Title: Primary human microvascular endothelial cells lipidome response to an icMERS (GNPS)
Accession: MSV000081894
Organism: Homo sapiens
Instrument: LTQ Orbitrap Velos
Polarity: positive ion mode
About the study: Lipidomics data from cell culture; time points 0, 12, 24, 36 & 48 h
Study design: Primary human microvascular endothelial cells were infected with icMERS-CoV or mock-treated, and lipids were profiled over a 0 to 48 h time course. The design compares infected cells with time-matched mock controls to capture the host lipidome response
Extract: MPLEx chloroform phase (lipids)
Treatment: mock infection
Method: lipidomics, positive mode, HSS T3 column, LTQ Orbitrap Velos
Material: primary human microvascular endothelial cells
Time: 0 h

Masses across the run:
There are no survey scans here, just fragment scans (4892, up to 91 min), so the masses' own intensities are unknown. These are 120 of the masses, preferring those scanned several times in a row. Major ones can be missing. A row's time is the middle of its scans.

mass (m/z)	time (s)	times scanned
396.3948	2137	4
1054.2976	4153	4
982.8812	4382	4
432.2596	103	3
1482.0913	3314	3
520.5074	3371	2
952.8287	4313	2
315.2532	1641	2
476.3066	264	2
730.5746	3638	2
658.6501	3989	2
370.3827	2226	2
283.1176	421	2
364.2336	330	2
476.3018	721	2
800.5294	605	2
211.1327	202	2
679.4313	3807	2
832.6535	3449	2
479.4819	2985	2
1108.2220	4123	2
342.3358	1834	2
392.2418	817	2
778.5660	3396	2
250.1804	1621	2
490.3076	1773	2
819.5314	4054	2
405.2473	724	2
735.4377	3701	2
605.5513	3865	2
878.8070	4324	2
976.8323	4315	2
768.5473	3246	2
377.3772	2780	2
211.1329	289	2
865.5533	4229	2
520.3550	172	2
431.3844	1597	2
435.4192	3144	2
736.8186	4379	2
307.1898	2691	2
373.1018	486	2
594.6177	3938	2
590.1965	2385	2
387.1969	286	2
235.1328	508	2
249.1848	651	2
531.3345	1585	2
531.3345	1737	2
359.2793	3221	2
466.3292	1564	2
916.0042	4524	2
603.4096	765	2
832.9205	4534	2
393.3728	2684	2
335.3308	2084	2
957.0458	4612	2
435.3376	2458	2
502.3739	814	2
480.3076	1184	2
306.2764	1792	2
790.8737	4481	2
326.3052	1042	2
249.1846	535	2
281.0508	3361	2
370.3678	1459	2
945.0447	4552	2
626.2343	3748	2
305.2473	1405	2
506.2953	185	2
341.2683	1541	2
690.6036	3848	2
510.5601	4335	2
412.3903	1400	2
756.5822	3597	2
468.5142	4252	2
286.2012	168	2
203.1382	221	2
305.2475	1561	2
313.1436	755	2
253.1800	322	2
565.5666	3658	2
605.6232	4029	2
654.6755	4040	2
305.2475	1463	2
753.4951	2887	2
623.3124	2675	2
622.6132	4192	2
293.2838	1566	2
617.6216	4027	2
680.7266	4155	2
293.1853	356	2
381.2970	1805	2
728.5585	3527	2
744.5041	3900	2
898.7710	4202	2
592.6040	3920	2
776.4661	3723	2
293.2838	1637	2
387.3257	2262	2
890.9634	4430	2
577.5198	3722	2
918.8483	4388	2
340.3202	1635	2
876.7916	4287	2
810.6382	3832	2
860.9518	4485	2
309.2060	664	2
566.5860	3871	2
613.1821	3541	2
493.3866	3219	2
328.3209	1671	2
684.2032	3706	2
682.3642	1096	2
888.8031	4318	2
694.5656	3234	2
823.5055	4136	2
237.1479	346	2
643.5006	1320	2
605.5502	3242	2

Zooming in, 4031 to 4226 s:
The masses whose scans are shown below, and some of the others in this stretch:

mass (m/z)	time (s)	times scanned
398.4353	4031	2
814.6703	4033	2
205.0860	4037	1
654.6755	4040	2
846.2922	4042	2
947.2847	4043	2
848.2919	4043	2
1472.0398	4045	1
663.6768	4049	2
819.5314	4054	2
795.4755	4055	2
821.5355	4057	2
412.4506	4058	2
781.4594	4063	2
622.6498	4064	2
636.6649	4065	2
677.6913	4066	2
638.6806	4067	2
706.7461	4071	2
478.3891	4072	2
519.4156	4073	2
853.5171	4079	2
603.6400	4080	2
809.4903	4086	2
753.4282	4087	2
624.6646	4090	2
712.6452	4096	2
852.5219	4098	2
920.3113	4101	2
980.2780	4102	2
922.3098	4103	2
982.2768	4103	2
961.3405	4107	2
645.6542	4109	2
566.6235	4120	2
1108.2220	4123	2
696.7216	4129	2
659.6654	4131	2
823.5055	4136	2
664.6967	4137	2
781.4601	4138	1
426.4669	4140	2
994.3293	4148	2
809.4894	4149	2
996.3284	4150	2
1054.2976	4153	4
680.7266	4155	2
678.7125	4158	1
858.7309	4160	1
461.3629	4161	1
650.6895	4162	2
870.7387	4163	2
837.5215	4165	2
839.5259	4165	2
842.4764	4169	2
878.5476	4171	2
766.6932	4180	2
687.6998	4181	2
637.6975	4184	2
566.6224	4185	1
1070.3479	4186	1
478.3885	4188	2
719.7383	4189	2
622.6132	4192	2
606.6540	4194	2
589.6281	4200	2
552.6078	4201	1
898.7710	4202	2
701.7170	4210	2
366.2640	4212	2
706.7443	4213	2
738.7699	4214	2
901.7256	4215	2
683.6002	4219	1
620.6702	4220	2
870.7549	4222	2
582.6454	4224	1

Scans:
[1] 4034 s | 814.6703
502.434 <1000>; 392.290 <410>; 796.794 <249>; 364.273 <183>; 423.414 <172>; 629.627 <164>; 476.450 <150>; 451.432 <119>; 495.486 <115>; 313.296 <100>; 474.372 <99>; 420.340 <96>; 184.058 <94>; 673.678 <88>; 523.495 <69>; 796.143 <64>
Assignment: Ion formula probably C47H93NO7P+. This scan alone may not settle the call.

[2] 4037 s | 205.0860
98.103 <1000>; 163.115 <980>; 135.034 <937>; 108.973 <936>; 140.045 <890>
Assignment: Ion formula probably C12H13O3+.

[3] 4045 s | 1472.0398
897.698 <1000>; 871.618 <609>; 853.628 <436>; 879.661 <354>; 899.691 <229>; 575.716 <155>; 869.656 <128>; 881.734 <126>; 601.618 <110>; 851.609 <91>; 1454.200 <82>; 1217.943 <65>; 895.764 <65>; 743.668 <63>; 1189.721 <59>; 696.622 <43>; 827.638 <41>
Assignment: Ion formula probably C81H150NO17P2+. The selected precursor is its M+1 isotope peak.

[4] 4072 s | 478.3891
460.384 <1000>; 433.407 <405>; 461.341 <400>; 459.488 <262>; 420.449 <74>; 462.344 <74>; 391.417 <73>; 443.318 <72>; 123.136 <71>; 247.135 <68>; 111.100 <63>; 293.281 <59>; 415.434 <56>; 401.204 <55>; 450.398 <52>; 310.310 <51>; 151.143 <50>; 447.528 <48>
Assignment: Ion formula probably C29H52NO4+. Some main peaks are unassigned, so the spectrum may be mixed.

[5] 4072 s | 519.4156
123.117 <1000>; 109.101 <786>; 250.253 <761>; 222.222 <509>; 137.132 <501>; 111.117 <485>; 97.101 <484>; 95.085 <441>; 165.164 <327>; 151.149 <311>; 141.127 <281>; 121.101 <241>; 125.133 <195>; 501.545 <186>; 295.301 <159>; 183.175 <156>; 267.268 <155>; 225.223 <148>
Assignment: Ion formula probably C31H55N2O4+. This ion alone may not settle the call.
Annotated peaks: 95.085: C7H11+; 97.101: C7H13+; 109.101: C8H13+; 111.117: C8H15+; 121.101: C9H13+; 123.117: C9H15+; 125.133: C9H17+; 137.132: C10H17+; 141.127: C9H17O+; 151.149: C11H19+; 165.164: C12H21+; 183.175: C12H23O+; 222.222: C15H28N+; 250.253: C17H32N+; 267.268: C18H35O+; 295.301: C20H39O+

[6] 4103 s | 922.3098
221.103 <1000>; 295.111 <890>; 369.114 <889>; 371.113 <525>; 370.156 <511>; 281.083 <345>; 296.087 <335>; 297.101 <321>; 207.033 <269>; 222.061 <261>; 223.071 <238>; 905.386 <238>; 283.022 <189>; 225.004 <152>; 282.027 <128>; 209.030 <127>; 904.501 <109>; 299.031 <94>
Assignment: Reads as siloxane background ion. This scan alone may not settle the call.

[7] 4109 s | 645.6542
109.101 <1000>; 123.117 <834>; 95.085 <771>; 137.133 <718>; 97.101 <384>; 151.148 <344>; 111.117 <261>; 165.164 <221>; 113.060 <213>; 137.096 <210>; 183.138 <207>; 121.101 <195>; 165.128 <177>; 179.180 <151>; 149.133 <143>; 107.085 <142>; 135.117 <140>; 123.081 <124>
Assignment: Ion formula probably C44H85O2+.
Annotated peaks: 95.085: C7H11+; 97.101: C7H13+; 107.085: C8H11+; 109.101: C8H13+; 111.117: C8H15+; 113.060: C6H9O2+; 121.101: C9H13+; 123.081: C8H11O+; 123.117: C9H15+; 135.117: C10H15+; 137.096: C9H13O+; 137.133: C10H17+; 149.133: C11H17+; 151.148: C11H19+; 165.128: C11H17O+; 165.164: C12H21+; 179.180: C13H23+; 183.138: C11H19O2+

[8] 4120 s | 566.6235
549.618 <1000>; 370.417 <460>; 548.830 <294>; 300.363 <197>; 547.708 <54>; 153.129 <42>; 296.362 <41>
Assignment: Ion formula probably C38H80NO+.

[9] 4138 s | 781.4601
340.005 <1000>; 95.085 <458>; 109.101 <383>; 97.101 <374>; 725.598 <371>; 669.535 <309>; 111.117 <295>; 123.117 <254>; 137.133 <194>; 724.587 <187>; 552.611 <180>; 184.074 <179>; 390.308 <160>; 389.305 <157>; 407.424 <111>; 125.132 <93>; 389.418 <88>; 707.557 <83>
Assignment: Low-mass fragments fit 137.133 C10H17+, 125.132 C9H17+, 123.117 C9H15+, 111.117 C8H15+, 109.101 C8H13+, 97.101 C7H13+, 95.085 C7H11+.

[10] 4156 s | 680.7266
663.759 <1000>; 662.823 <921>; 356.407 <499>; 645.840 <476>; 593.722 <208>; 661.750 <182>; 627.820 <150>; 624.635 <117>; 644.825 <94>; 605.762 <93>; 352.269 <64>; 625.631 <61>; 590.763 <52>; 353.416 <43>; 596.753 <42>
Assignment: Reads as inorganic or metal-containing ion.

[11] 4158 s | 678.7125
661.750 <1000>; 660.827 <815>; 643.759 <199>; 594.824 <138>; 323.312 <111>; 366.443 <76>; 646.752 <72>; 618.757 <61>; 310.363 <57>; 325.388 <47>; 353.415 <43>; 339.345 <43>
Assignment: Reads as inorganic or metal-containing ion. This scan alone may not settle the call.

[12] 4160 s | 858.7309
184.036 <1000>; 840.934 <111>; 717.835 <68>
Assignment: The ion is C50H101NO7P+. This scan alone may not settle the call.

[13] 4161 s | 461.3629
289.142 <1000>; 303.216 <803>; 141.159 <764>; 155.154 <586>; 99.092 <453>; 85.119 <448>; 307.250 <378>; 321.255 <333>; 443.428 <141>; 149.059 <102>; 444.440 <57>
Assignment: The ion is C29H49O4+. This scan alone may not settle the call. Some main peaks are unassigned, so the spectrum may be mixed.

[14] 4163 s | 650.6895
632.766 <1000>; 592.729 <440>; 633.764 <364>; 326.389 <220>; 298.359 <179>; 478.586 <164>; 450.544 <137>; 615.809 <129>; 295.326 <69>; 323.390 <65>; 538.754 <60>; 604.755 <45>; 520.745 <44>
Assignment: Reads as inorganic or metal-containing ion.

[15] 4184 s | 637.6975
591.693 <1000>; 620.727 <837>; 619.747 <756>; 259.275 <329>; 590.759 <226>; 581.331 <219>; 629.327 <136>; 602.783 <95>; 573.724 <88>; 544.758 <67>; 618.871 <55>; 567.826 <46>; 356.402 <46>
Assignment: Reads as inorganic or metal-containing ion.

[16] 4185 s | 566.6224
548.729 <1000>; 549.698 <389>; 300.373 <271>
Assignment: Reads as inorganic or metal-containing ion.

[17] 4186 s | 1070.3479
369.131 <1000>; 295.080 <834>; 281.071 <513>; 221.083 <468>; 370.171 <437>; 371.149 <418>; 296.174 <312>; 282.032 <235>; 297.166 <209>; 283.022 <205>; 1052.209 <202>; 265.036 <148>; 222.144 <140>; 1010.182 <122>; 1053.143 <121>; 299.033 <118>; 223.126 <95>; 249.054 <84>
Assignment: Reads as siloxane background ion. This scan alone may not settle the call.

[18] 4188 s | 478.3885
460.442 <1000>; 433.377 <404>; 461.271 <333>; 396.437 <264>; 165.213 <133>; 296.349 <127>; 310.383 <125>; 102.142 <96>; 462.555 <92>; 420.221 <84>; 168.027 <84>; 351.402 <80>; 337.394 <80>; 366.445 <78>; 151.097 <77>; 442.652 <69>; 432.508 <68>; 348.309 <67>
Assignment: The ion is C29H52NO4+. This scan alone may not settle the call. Some main peaks are unassigned, so the spectrum may be mixed.

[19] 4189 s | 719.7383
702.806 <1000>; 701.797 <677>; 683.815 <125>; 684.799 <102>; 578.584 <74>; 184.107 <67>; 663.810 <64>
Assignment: Ion formula probably C47H95N2O2+. This ion alone may not settle the call. Some main peaks are unassigned, so the spectrum may be mixed.

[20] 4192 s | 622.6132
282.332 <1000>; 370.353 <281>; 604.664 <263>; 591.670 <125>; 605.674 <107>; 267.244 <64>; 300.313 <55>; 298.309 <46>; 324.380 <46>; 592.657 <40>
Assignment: Ion formula probably C40H80NO3+.

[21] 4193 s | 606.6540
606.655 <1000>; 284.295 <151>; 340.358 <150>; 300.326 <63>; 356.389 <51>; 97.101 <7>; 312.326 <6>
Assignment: Ion formula probably C41H84NO+.
Chance of each structure for C41H83NO [M+H]+: CCCCCCCCCCCCCCCCCCCCCC(=O)NCCCCCCCCCCCCCCCCCCC (in silico) 0.07; CCCCCCCCCCCCCCCCCCCCCCCNC(=O)CCCCCCCCCCCCCCCCC (in silico) 0.05; other 0.88
Annotated peaks: 97.101: C7H13+; 284.295: C18H38NO+; 300.326: C19H42NO+; 312.326: C20H42NO+; 340.358: C22H46NO+; 356.389: C23H50NO+; 606.655: precursor

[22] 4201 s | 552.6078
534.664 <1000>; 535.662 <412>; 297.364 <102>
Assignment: Ion formula probably C37H78NO+.

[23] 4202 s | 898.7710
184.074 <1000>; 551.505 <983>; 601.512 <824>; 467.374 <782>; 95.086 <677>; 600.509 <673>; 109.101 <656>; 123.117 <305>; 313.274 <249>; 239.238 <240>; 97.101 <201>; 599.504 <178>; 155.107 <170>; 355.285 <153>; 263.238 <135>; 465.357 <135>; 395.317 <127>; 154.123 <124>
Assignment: Low-mass fragments fit 155.107 C9H15O2+, 154.123 C9H16NO+, 123.117 C9H15+, 109.101 C8H13+, 97.101 C7H13+, 95.086 C7H11+.

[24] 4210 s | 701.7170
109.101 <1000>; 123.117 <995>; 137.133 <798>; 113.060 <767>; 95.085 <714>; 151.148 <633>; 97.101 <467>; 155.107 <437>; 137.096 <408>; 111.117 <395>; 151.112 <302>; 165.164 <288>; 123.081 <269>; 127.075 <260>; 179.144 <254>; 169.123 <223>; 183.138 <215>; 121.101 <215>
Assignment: Ion formula probably C48H93O2+. This scan alone may not settle the call.
Annotated peaks: 95.085: C7H11+; 97.101: C7H13+; 109.101: C8H13+; 111.117: C8H15+; 113.060: C6H9O2+; 121.101: C9H13+; 123.081: C8H11O+; 123.117: C9H15+; 127.075: C7H11O2+; 137.096: C9H13O+; 137.133: C10H17+; 151.112: C10H15O+; 151.148: C11H19+; 155.107: C9H15O2+; 165.164: C12H21+; 169.123: C10H17O2+; 179.144: C12H19O+; 183.138: C11H19O2+

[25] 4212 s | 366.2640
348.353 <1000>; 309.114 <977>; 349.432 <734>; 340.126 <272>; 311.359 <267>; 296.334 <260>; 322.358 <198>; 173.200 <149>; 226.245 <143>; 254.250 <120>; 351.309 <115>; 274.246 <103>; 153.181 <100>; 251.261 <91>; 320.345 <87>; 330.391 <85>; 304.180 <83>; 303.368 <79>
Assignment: Ion formula probably C21H36NO4+. This scan alone may not settle the call. Some main peaks are unassigned, so the spectrum may be mixed.

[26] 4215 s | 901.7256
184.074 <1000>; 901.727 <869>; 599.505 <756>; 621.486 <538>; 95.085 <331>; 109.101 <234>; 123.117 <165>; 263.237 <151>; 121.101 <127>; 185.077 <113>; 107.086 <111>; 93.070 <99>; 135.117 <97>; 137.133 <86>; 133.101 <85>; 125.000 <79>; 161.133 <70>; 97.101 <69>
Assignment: Low-mass fragments fit 161.133 C12H17+, 137.133 C10H17+, 135.117 C10H15+, 133.101 C10H13+, 123.117 C9H15+, 121.101 C9H13+, 109.101 C8H13+, 107.086 C8H11+, 97.101 C7H13+, 95.085 C7H11+, 93.070 C7H9+.

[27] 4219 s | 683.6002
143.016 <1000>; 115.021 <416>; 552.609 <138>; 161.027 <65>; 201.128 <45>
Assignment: Ion C42H83O4S+, likely [M+H]+ of C42H82O4S; structure open.
Chance of each structure for C42H82O4S [M+H]+: octadecyl 3-(3-octadecoxy-3-oxopropyl)sulfanylpropanoate, CCCCCCCCCCCCCCCCCCOC(=O)CCSCCC(=O)OCCCCCCCCCCCCCCCCCC 0.45; CC(C)CCCCCCCCCCCCCCCOC(=O)CCSCCC(=O)OCCCCCCCCCCCCCCCC(C)C 0.04; other 0.51
Annotated peaks: 115.021: C5H7OS+; 143.016: C6H7O2S+; 161.027: C6H9O3S+; 201.128: C14H17O+

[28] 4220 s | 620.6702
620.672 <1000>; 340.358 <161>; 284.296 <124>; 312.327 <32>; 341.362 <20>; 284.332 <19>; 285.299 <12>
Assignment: Ion formula probably C42H86NO+.
Annotated peaks: 284.296: C18H38NO+; 284.332: C19H42N+; 312.327: C20H42NO+; 340.358: C22H46NO+; 620.672: precursor

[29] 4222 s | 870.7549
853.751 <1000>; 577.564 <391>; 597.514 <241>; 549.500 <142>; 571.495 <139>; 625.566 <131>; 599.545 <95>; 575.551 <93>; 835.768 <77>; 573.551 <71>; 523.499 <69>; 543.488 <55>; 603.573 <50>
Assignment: Ion formula probably C55H100NO6+. Class: Glycerolipids.
Annotated peaks: 571.495: C34H67O6+; 597.514: C39H67NO3+•; 603.573: C40H75O3+; 853.751: C55H99NO5+•

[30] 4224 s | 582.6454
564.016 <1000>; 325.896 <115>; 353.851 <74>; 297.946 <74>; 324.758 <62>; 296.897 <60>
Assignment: Reads as inorganic or metal-containing ion.

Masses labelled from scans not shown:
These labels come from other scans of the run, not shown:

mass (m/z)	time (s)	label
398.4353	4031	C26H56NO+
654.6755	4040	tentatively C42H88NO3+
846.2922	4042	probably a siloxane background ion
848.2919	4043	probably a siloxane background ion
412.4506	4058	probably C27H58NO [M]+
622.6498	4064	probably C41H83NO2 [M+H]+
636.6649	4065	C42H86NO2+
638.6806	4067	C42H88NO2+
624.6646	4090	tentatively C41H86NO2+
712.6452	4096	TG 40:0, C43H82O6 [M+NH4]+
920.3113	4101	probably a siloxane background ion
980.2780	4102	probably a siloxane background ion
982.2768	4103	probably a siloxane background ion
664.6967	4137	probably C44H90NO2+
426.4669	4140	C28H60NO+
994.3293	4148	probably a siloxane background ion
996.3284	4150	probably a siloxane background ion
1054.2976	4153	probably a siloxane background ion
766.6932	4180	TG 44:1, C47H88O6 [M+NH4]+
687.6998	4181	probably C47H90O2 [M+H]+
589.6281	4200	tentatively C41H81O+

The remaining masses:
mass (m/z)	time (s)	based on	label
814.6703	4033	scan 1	tentatively C47H93NO7P+
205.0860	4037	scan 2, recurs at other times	tentatively C12H13O3+ (perhaps background, or a peak's tail)
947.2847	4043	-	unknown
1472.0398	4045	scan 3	perhaps an isotope peak of C81H150NO17P2+
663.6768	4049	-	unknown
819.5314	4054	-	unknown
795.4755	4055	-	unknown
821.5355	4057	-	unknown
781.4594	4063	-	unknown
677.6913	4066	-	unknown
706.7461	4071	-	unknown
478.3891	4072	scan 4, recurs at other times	tentatively C29H52NO4+ (the spectrum may be mixed) (perhaps background, or a peak's tail)
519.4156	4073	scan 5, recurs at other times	tentatively C31H55N2O4+ (perhaps background, or a peak's tail)
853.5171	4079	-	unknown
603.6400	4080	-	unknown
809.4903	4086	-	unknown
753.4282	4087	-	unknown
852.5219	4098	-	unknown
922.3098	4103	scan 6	probably a siloxane background ion
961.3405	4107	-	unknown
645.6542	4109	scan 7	tentatively C44H85O2+
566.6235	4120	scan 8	tentatively C38H80NO+
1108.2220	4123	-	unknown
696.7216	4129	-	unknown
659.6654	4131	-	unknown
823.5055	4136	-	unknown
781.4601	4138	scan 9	unknown
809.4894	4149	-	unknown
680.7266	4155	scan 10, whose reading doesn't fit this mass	unknown
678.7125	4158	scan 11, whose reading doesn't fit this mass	unknown
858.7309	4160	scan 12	probably C50H101NO7P+
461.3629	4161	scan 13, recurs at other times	probably C29H49O4+ (the spectrum may be mixed) (perhaps background, or a peak's tail)
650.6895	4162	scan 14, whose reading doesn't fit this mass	unknown
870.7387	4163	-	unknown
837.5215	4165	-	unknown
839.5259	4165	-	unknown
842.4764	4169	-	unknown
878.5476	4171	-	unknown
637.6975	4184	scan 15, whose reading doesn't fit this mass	unknown
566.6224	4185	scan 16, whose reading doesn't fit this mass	unknown
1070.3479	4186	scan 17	probably a siloxane background ion
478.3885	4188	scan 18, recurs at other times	probably C29H52NO4+ (the spectrum may be mixed) (perhaps background, or a peak's tail)
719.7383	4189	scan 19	tentatively C47H95N2O2+ (the spectrum may be mixed)
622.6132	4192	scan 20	tentatively C40H80NO3+
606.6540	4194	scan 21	tentatively C41H84NO+
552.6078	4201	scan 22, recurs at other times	tentatively C37H78NO+ (perhaps background, or a peak's tail)
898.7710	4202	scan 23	unknown
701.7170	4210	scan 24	tentatively C48H93O2+
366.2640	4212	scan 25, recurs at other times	tentatively C21H36NO4+ (the spectrum may be mixed) (perhaps background, or a peak's tail)
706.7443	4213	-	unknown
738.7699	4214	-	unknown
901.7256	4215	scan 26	unknown
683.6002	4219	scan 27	probably C42H82O4S [M+H]+
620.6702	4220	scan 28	tentatively C42H86NO+
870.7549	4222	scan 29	tentatively C55H100NO6+
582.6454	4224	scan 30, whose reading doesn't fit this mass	unknown